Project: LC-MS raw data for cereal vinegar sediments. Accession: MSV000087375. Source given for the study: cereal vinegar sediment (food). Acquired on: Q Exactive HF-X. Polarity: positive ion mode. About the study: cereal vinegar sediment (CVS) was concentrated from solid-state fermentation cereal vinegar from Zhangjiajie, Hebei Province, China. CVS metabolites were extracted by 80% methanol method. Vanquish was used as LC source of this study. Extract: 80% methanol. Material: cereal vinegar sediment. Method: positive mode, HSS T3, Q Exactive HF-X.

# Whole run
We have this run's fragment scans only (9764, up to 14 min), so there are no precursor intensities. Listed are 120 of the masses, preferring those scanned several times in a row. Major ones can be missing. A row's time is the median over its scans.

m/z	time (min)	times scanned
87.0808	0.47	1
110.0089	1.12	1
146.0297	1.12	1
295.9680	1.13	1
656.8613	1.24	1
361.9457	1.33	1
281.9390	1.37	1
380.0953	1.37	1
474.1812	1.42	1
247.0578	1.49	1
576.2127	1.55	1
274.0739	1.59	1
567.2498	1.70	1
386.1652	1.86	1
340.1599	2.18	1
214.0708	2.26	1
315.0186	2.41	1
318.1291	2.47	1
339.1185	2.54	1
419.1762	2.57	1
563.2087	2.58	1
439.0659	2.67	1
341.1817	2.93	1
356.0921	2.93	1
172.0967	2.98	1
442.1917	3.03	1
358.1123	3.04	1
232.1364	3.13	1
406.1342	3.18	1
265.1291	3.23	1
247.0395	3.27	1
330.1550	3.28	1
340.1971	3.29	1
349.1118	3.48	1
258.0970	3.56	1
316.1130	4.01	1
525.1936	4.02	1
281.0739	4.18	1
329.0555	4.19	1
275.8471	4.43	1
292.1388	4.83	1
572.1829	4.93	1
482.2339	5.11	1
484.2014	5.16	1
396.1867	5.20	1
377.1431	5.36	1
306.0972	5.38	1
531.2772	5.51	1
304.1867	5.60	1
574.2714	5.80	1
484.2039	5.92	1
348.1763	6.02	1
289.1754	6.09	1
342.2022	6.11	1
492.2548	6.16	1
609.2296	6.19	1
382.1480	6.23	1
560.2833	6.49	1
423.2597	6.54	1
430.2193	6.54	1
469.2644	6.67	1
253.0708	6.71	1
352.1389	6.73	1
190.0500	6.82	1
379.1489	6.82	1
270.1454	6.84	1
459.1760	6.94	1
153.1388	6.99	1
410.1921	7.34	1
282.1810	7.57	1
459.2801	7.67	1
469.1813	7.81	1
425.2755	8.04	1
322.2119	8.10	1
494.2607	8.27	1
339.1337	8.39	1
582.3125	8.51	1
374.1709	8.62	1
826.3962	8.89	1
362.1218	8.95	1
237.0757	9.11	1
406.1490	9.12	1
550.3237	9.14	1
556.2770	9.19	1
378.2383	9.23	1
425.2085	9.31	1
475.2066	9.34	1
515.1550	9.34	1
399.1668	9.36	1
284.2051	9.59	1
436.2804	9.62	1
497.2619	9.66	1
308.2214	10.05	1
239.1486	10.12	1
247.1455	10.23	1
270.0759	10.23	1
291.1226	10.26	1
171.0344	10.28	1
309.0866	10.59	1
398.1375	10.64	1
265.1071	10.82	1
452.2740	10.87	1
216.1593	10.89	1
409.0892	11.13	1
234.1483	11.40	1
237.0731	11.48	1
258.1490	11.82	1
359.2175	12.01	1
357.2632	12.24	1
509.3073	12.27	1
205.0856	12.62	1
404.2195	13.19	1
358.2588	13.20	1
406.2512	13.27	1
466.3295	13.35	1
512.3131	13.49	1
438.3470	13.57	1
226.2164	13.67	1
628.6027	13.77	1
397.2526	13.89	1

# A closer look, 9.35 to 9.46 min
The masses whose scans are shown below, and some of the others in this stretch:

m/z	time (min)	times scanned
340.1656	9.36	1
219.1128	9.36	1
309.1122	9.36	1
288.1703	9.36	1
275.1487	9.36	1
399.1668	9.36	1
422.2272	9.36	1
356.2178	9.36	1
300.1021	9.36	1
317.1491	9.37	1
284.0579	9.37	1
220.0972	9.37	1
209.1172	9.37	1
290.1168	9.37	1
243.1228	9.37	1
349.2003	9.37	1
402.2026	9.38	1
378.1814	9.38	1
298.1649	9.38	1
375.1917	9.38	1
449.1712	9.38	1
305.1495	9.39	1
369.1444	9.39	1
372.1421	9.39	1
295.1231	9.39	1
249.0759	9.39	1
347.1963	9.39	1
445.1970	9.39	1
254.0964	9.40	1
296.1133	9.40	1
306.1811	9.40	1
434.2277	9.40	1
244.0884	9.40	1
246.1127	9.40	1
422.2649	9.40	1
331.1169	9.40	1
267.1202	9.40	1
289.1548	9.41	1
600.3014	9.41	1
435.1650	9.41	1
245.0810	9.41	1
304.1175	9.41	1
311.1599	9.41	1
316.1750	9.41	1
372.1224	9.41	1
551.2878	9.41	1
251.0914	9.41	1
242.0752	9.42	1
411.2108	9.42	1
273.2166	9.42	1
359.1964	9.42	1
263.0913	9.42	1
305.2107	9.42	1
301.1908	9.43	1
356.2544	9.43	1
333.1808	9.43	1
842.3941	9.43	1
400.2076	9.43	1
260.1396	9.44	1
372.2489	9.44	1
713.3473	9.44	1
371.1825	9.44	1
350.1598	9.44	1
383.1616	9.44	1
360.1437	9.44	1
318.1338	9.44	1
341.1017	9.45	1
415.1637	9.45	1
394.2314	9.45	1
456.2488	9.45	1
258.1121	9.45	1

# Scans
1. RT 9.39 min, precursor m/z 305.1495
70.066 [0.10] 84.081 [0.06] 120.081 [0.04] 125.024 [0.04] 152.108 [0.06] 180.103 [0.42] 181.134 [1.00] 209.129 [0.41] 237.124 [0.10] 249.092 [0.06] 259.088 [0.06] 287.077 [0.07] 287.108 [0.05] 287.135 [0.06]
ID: Composition C16H21N2O4+; not identified further.
Annotated peaks:
70.066 C4H8N+
84.081 C5H10N+
120.081 C8H10N+
125.024 C6H5O3+
152.108 C9H14NO+
180.103 C10H14NO2+
181.134 C10H17N2O+
209.129 C11H17N2O2+
237.124 C12H17N2O3+

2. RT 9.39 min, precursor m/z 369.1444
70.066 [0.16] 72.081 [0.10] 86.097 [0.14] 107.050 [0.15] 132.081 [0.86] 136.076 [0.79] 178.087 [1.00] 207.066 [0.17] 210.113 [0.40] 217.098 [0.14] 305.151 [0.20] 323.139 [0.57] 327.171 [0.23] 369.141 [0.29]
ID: C20H21N2O5+; most likely C20H20N2O5 as [M+H]+. No structure assigned.
Annotated peaks:
70.066 C4H8N+
72.081 C4H10N+
86.097 C5H12N+
107.050 C7H7O+
132.081 C9H10N+
136.076 C8H10NO+
178.087 C10H12NO2+
207.066 C11H11O4+
210.113 C11H16NO3+
217.098 C12H13N2O2+

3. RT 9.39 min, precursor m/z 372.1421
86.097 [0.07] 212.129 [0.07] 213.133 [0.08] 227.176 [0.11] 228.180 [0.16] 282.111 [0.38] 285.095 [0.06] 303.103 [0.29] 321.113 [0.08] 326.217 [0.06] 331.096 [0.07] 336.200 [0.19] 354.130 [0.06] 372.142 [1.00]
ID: Composition C18H23NNaO6+; not identified further. This ion alone may not settle the call.

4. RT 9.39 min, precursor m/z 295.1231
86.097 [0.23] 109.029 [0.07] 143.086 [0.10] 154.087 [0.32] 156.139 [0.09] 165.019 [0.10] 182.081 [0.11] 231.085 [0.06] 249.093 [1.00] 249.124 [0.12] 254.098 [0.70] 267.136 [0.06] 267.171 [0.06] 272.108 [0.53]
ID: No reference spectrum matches. Formula: undetermined. Small ions: 156.139 C9H18NO+, 154.087 C8H12NO2+, 143.086 C11H11+, 109.029 C6H5O2+, 86.097 C5H12N+. Commonly read as 86.097 (leucine or isoleucine immonium), though other structures fit.

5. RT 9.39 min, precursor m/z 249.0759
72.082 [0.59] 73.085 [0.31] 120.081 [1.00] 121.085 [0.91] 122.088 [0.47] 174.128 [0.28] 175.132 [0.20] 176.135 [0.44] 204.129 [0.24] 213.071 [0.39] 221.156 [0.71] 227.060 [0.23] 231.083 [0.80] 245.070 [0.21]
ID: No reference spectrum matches. Formula: undetermined. Small ions: 72.082 C4H10N+.

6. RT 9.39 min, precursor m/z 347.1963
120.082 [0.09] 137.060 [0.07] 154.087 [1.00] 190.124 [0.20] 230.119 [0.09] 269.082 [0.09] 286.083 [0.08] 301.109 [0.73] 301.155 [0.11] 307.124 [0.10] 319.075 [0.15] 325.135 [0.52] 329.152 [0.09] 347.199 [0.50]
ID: C19H27N2O4+; most likely C19H26N2O4 as [M+H]+. No structure assigned.

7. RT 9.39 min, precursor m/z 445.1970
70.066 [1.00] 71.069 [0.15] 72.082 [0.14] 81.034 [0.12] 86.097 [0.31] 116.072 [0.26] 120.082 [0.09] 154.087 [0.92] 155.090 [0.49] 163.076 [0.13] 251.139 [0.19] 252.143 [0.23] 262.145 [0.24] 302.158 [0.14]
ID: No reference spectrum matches. Formula: undetermined. Small ions: 154.087 C8H12NO2+, 120.082 C8H10N+, 116.072 C5H10NO2+, 86.097 C5H12N+, 81.034 C5H5O+, 72.082 C4H10N+, 70.066 C4H8N+. Commonly read as 86.097 (leucine or isoleucine immonium), 70.066 (proline immonium), though other structures fit.

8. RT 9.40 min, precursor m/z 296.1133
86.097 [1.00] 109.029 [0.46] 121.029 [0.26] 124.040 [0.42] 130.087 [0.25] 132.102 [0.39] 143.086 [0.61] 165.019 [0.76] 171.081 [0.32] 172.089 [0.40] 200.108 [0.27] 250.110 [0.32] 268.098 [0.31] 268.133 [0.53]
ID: C14H18NO6+; most likely C14H17NO6 as [M+H]+. No structure assigned.
Annotated peaks:
86.097 C5H12N+
109.029 C6H5O2+
121.029 C7H5O2+
124.040 C6H6NO2+
130.087 C6H12NO2+
132.102 C6H14NO2+
143.086 C11H11+
165.019 C8H5O4+
171.081 C12H11O+
172.089 C12H12O+•
200.108 C13H14NO+

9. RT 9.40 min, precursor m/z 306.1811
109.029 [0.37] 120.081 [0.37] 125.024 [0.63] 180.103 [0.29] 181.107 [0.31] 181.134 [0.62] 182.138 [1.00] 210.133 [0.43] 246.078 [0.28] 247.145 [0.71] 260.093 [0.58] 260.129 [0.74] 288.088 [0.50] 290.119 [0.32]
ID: Tentative composition C16H24N3O3+. This ion alone may not settle the call.
Annotated peaks:
109.029 C6H5O2+
120.081 C8H10N+
125.024 C6H5O3+
180.103 C10H14NO2+
181.134 C10H17N2O+
247.145 C14H19N2O2+
260.129 C15H18NO3+

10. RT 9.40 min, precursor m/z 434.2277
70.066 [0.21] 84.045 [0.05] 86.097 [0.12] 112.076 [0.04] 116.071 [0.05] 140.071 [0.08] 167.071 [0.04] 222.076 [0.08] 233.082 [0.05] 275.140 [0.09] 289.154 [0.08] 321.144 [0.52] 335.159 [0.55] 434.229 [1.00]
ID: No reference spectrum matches. Formula: undetermined. Small ions: 167.071 C9H11O3+, 140.071 C7H10NO2+, 116.071 C5H10NO2+, 112.076 C6H10NO+, 86.097 C5H12N+, 84.045 C4H6NO+, 70.066 C4H8N+. Commonly read as 86.097 (leucine or isoleucine immonium), 70.066 (proline immonium), though other structures fit.

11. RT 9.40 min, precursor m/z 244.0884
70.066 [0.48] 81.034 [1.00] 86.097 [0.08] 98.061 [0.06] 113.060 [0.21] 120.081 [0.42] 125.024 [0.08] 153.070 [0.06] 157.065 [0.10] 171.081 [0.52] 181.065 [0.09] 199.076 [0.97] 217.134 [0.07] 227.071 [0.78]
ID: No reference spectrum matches. Formula: undetermined.

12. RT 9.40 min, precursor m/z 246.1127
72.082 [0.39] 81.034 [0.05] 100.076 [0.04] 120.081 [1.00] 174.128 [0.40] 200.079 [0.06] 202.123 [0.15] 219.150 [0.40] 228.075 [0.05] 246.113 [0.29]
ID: Composition C14H16NO3+; not identified further.
Annotated peaks:
72.082 C4H10N+
81.034 C5H5O+
120.081 C8H10N+
174.128 C12H16N+
202.123 C13H16NO+
246.113 precursor

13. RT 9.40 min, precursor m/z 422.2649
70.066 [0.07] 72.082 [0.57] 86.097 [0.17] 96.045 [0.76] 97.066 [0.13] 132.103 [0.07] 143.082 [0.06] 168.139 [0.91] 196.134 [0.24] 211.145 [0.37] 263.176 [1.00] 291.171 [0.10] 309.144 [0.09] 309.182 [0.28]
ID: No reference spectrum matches. Ranked ion formulas (unconfirmed): C22H36N3O5+, score 0.60. The first would be C22H35N3O5 as [M+H]+. Assuming C22H36N3O5+: assigned product ions: 309.182 C16H25N2O4+, 263.176 C15H23N2O2+, 211.145 C11H19N2O2+, 196.134 C11H18NO2+, 168.139 C10H18NO+, 143.082 C6H11N2O2+, 132.103 C6H14NO2+, 97.066 C6H9O+, 96.045 C5H6NO+, 86.097 C5H12N+, 72.082 C4H10N+, 70.066 C4H8N+.

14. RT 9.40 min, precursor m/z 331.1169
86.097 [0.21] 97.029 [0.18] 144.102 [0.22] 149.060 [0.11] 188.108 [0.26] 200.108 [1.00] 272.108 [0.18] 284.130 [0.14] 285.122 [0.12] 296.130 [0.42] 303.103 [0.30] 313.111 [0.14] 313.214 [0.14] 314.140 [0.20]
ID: Reads as calcium adduct ion (CaC13H22N3O3Na+).

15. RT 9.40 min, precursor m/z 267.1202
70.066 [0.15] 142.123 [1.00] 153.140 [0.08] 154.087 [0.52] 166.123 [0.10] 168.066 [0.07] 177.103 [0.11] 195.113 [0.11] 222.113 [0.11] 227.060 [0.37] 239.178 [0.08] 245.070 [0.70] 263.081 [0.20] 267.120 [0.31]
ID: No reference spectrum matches. Formula: undetermined. Small ions: 70.066 C4H8N+.

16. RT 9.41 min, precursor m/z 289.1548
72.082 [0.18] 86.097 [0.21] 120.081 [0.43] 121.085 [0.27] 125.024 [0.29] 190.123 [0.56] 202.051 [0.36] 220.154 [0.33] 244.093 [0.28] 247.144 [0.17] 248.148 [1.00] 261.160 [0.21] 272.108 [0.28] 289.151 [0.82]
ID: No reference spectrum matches. Formula: undetermined. Losses from the precursor: C2H2O to 247.144. Small ions: 125.024 C6H5O3+, 120.081 C8H10N+, 86.097 C5H12N+, 72.082 C4H10N+. Commonly read as 120.081 (phenylalanine immonium), 86.097 (leucine or isoleucine immonium), though other structures fit.

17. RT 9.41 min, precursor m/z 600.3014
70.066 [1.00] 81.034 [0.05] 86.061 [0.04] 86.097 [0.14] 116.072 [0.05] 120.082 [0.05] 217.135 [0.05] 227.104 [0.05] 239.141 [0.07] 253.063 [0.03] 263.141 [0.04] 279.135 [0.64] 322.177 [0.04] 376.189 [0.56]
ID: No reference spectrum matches. Formula: undetermined. Small ions: 86.097 C5H12N+, 70.066 C4H8N+. Commonly read as 70.066 (proline immonium), though other structures fit.

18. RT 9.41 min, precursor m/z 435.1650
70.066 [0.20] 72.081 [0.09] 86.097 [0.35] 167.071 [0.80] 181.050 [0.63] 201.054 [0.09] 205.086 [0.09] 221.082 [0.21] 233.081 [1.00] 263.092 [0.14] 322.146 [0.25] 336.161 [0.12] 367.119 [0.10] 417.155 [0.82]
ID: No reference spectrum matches. Formula: undetermined. Small ions: 86.097 C5H12N+, 72.081 C4H10N+, 70.066 C4H8N+. Commonly read as 86.097 (leucine or isoleucine immonium), 70.066 (proline immonium), though other structures fit.

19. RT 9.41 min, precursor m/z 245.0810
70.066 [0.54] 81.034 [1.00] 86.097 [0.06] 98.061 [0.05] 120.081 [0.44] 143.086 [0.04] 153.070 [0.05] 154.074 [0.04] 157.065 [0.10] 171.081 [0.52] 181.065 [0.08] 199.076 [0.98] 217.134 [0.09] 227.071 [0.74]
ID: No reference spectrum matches. Formula: undetermined. Losses from the precursor: H2O to 227.071, CH2O2 to 199.076, C2H2O3 to 171.081. Small ions: 98.061 C5H8NO+, 86.097 C5H12N+, 81.034 C5H5O+, 70.066 C4H8N+. Commonly read as 70.066 (proline immonium), though other structures fit.

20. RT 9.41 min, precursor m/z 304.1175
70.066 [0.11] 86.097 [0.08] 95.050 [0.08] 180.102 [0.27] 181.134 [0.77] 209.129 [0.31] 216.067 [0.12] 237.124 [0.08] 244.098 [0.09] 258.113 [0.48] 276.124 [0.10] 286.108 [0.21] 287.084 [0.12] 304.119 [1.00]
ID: Tentative composition C16H18NO5+.
Annotated peaks:
70.066 C4H8N+
86.097 C5H12N+
95.050 C6H7O+
180.102 C10H14NO2+
216.067 C12H10NO3+
244.098 C14H14NO3+
258.113 C15H16NO3+
276.124 C15H18NO4+
286.108 C16H16NO4+
304.119 precursor

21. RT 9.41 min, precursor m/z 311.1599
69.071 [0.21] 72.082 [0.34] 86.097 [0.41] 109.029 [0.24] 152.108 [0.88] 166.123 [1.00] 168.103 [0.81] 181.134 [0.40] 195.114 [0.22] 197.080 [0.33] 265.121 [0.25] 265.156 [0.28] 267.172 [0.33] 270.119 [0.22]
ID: C15H23N2O5+; most likely C15H22N2O5 as [M+H]+. No structure assigned.
Annotated peaks:
69.071 C5H9+
72.082 C4H10N+
86.097 C5H12N+
109.029 C6H5O2+
152.108 C9H14NO+
166.123 C10H16NO+
168.103 C9H14NO2+
181.134 C10H17N2O+
195.114 C10H15N2O2+
265.156 C14H21N2O3+
267.172 C14H23N2O3+

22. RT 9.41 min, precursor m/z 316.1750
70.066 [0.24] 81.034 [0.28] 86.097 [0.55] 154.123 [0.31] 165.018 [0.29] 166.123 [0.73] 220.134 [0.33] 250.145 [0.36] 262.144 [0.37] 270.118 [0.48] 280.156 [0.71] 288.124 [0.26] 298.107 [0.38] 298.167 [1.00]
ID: Tentative composition C15H26NO6+.
Annotated peaks:
70.066 C4H8N+
81.034 C5H5O+
86.097 C5H12N+
154.123 C9H16NO+
165.018 C8H5O4+
166.123 C10H16NO+
220.134 C13H18NO2+
250.145 C14H20NO3+
280.156 C15H22NO4+
298.167 C15H24NO5+

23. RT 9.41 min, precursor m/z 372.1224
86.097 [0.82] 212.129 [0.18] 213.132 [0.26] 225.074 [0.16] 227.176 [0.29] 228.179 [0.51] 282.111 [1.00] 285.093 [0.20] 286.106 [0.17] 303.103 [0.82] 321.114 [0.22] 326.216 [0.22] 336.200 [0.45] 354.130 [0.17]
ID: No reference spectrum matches. Formula: undetermined. Small ions: 86.097 C5H12N+. Commonly read as 86.097 (leucine or isoleucine immonium), though other structures fit.

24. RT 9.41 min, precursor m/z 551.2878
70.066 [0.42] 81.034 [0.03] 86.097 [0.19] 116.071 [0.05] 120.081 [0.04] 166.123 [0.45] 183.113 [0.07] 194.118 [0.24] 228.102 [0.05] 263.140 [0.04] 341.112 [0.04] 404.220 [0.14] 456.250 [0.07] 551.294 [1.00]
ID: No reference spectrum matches. Formula: undetermined. Small ions: 166.123 C10H16NO+, 120.081 C8H10N+, 116.071 C5H10NO2+, 86.097 C5H12N+, 81.034 C5H5O+, 70.066 C4H8N+. Commonly read as 86.097 (leucine or isoleucine immonium), 70.066 (proline immonium), though other structures fit.

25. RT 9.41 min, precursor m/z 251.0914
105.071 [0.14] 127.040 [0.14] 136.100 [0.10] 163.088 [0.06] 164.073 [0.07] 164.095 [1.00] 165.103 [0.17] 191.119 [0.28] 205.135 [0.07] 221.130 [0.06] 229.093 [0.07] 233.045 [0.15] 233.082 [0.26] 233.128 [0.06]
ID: Tentative composition C13H15O5+. This ion alone may not settle the call. Much of the strong signal is not assigned to this ion.

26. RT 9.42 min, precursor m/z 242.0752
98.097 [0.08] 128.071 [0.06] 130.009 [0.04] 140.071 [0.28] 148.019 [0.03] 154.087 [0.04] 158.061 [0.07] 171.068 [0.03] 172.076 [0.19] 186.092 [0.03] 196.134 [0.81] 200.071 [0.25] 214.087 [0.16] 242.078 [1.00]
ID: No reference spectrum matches. Formula: undetermined.

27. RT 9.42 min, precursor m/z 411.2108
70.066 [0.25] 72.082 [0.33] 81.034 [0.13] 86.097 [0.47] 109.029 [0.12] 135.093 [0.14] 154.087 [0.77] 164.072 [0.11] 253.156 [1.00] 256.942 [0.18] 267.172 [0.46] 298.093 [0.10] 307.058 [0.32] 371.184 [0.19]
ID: Tentative composition C18H32N2NaO7+. This ion alone may not settle the call.
Annotated peaks:
70.066 C4H8N+
72.082 C4H10N+
81.034 C5H5O+
86.097 C5H12N+
109.029 C6H5O2+
135.093 C8H11N2+
154.087 C8H12NO2+
164.072 C9H10NO2+
253.156 C13H21N2O3+
267.172 C14H23N2O3+

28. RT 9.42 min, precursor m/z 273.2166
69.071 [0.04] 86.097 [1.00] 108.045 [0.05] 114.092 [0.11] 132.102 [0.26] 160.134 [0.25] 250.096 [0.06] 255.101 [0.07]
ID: C14H29N2O3+; most likely C14H28N2O3 as [M+H]+. No structure assigned. Likely class: Carboxylic acids and derivatives.
Annotated peaks:
69.071 C5H9+
86.097 C5H12N+
108.045 C6H6NO+
114.092 C6H12NO+
132.102 C6H14NO2+
160.134 C8H18NO2+

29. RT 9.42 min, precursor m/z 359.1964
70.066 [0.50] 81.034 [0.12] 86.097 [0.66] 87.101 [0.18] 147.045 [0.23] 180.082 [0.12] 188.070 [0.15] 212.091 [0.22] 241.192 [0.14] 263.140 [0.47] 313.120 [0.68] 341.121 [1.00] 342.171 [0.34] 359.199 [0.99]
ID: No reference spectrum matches. Formula: undetermined. Losses from the precursor: NH3 to 342.171. Small ions: 86.097 C5H12N+, 81.034 C5H5O+, 70.066 C4H8N+. Commonly read as 86.097 (leucine or isoleucine immonium), 70.066 (proline immonium), though other structures fit.

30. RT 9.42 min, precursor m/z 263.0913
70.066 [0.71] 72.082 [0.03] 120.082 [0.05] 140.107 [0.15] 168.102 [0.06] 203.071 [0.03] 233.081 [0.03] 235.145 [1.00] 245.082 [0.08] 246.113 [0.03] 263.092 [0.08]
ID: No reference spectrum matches. Formula: undetermined. Small ions: 120.082 C8H10N+, 70.066 C4H8N+. Commonly read as 70.066 (proline immonium), though other structures fit.

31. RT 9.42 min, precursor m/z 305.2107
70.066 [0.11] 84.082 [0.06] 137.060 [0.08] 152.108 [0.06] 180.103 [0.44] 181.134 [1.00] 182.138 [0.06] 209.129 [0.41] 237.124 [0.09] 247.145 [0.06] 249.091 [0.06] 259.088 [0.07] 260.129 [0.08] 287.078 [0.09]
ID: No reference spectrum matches. Formula: undetermined. Small ions: 84.082 C5H10N+, 70.066 C4H8N+.

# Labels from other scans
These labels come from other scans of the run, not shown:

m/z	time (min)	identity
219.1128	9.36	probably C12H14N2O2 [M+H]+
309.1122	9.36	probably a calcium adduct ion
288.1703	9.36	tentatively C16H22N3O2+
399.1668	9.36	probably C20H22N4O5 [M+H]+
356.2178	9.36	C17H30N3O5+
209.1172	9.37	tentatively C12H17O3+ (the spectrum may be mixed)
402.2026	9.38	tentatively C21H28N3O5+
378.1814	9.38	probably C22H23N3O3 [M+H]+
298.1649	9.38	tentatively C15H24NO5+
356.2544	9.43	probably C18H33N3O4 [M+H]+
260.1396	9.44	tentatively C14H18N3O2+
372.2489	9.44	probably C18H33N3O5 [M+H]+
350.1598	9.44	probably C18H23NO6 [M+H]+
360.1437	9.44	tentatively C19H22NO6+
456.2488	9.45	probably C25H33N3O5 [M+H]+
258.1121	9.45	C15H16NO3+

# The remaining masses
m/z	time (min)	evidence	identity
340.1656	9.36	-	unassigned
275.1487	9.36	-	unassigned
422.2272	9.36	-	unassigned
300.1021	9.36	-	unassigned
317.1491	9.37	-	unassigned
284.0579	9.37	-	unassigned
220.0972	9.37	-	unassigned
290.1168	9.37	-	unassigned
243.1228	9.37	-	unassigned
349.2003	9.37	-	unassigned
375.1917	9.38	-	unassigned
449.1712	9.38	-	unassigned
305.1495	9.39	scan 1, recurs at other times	C16H21N2O4+ (perhaps background, or a peak's tail)
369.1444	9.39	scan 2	probably C20H20N2O5 [M+H]+
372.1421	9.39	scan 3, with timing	probably [M+Na]+ of the molecule that gives 350.1598 (C18H23NO6)
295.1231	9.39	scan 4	unassigned
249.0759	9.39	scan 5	unassigned
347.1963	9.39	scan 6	probably C19H26N2O4 [M+H]+
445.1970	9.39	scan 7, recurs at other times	unassigned (perhaps background, or a peak's tail)
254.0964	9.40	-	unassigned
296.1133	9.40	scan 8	probably C14H17NO6 [M+H]+
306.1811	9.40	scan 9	tentatively C16H24N3O3+
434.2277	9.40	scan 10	unassigned
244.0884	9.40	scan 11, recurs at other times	unassigned (perhaps background, or a peak's tail)
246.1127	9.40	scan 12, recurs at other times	C14H16NO3+ (perhaps background, or a peak's tail)
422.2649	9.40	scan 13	unassigned
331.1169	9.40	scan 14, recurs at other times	probably a calcium adduct ion (perhaps background, or a peak's tail)
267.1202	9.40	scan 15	unassigned
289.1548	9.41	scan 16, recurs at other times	unassigned (perhaps background, or a peak's tail)
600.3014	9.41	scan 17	unassigned
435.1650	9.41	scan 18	unassigned
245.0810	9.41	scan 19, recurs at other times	unassigned (perhaps background, or a peak's tail)
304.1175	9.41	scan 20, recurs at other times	tentatively C16H18NO5+ (perhaps background, or a peak's tail)
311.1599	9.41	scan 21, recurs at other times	probably C15H22N2O5 [M+H]+ (perhaps background, or a peak's tail)
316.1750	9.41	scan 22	tentatively C15H26NO6+
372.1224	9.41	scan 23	unassigned
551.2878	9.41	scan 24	unassigned
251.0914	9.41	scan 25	tentatively C13H15O5+ (the spectrum may be mixed)
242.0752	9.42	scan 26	unassigned
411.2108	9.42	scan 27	tentatively C18H32N2NaO7+
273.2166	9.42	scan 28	probably C14H28N2O3 [M+H]+
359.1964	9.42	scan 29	unassigned
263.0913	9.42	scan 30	unassigned
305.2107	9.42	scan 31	unassigned
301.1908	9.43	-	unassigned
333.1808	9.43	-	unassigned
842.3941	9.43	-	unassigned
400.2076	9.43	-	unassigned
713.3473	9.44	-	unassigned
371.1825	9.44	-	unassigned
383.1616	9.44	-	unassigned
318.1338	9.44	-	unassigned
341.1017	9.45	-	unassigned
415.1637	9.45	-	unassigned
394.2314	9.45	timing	probably [M+Na]+ of the molecule that gives 372.2489 (C18H33N3O5)

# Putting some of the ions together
- At 9.44 min, 2 masses probably come from one molecule, C18H33N3O5: 372.2489 [M+H]+ and 394.2314 [M+Na]+.
- At 9.44 min, 2 masses probably come from one molecule, C18H23NO6: 350.1598 [M+H]+ and 372.1421 [M+Na]+.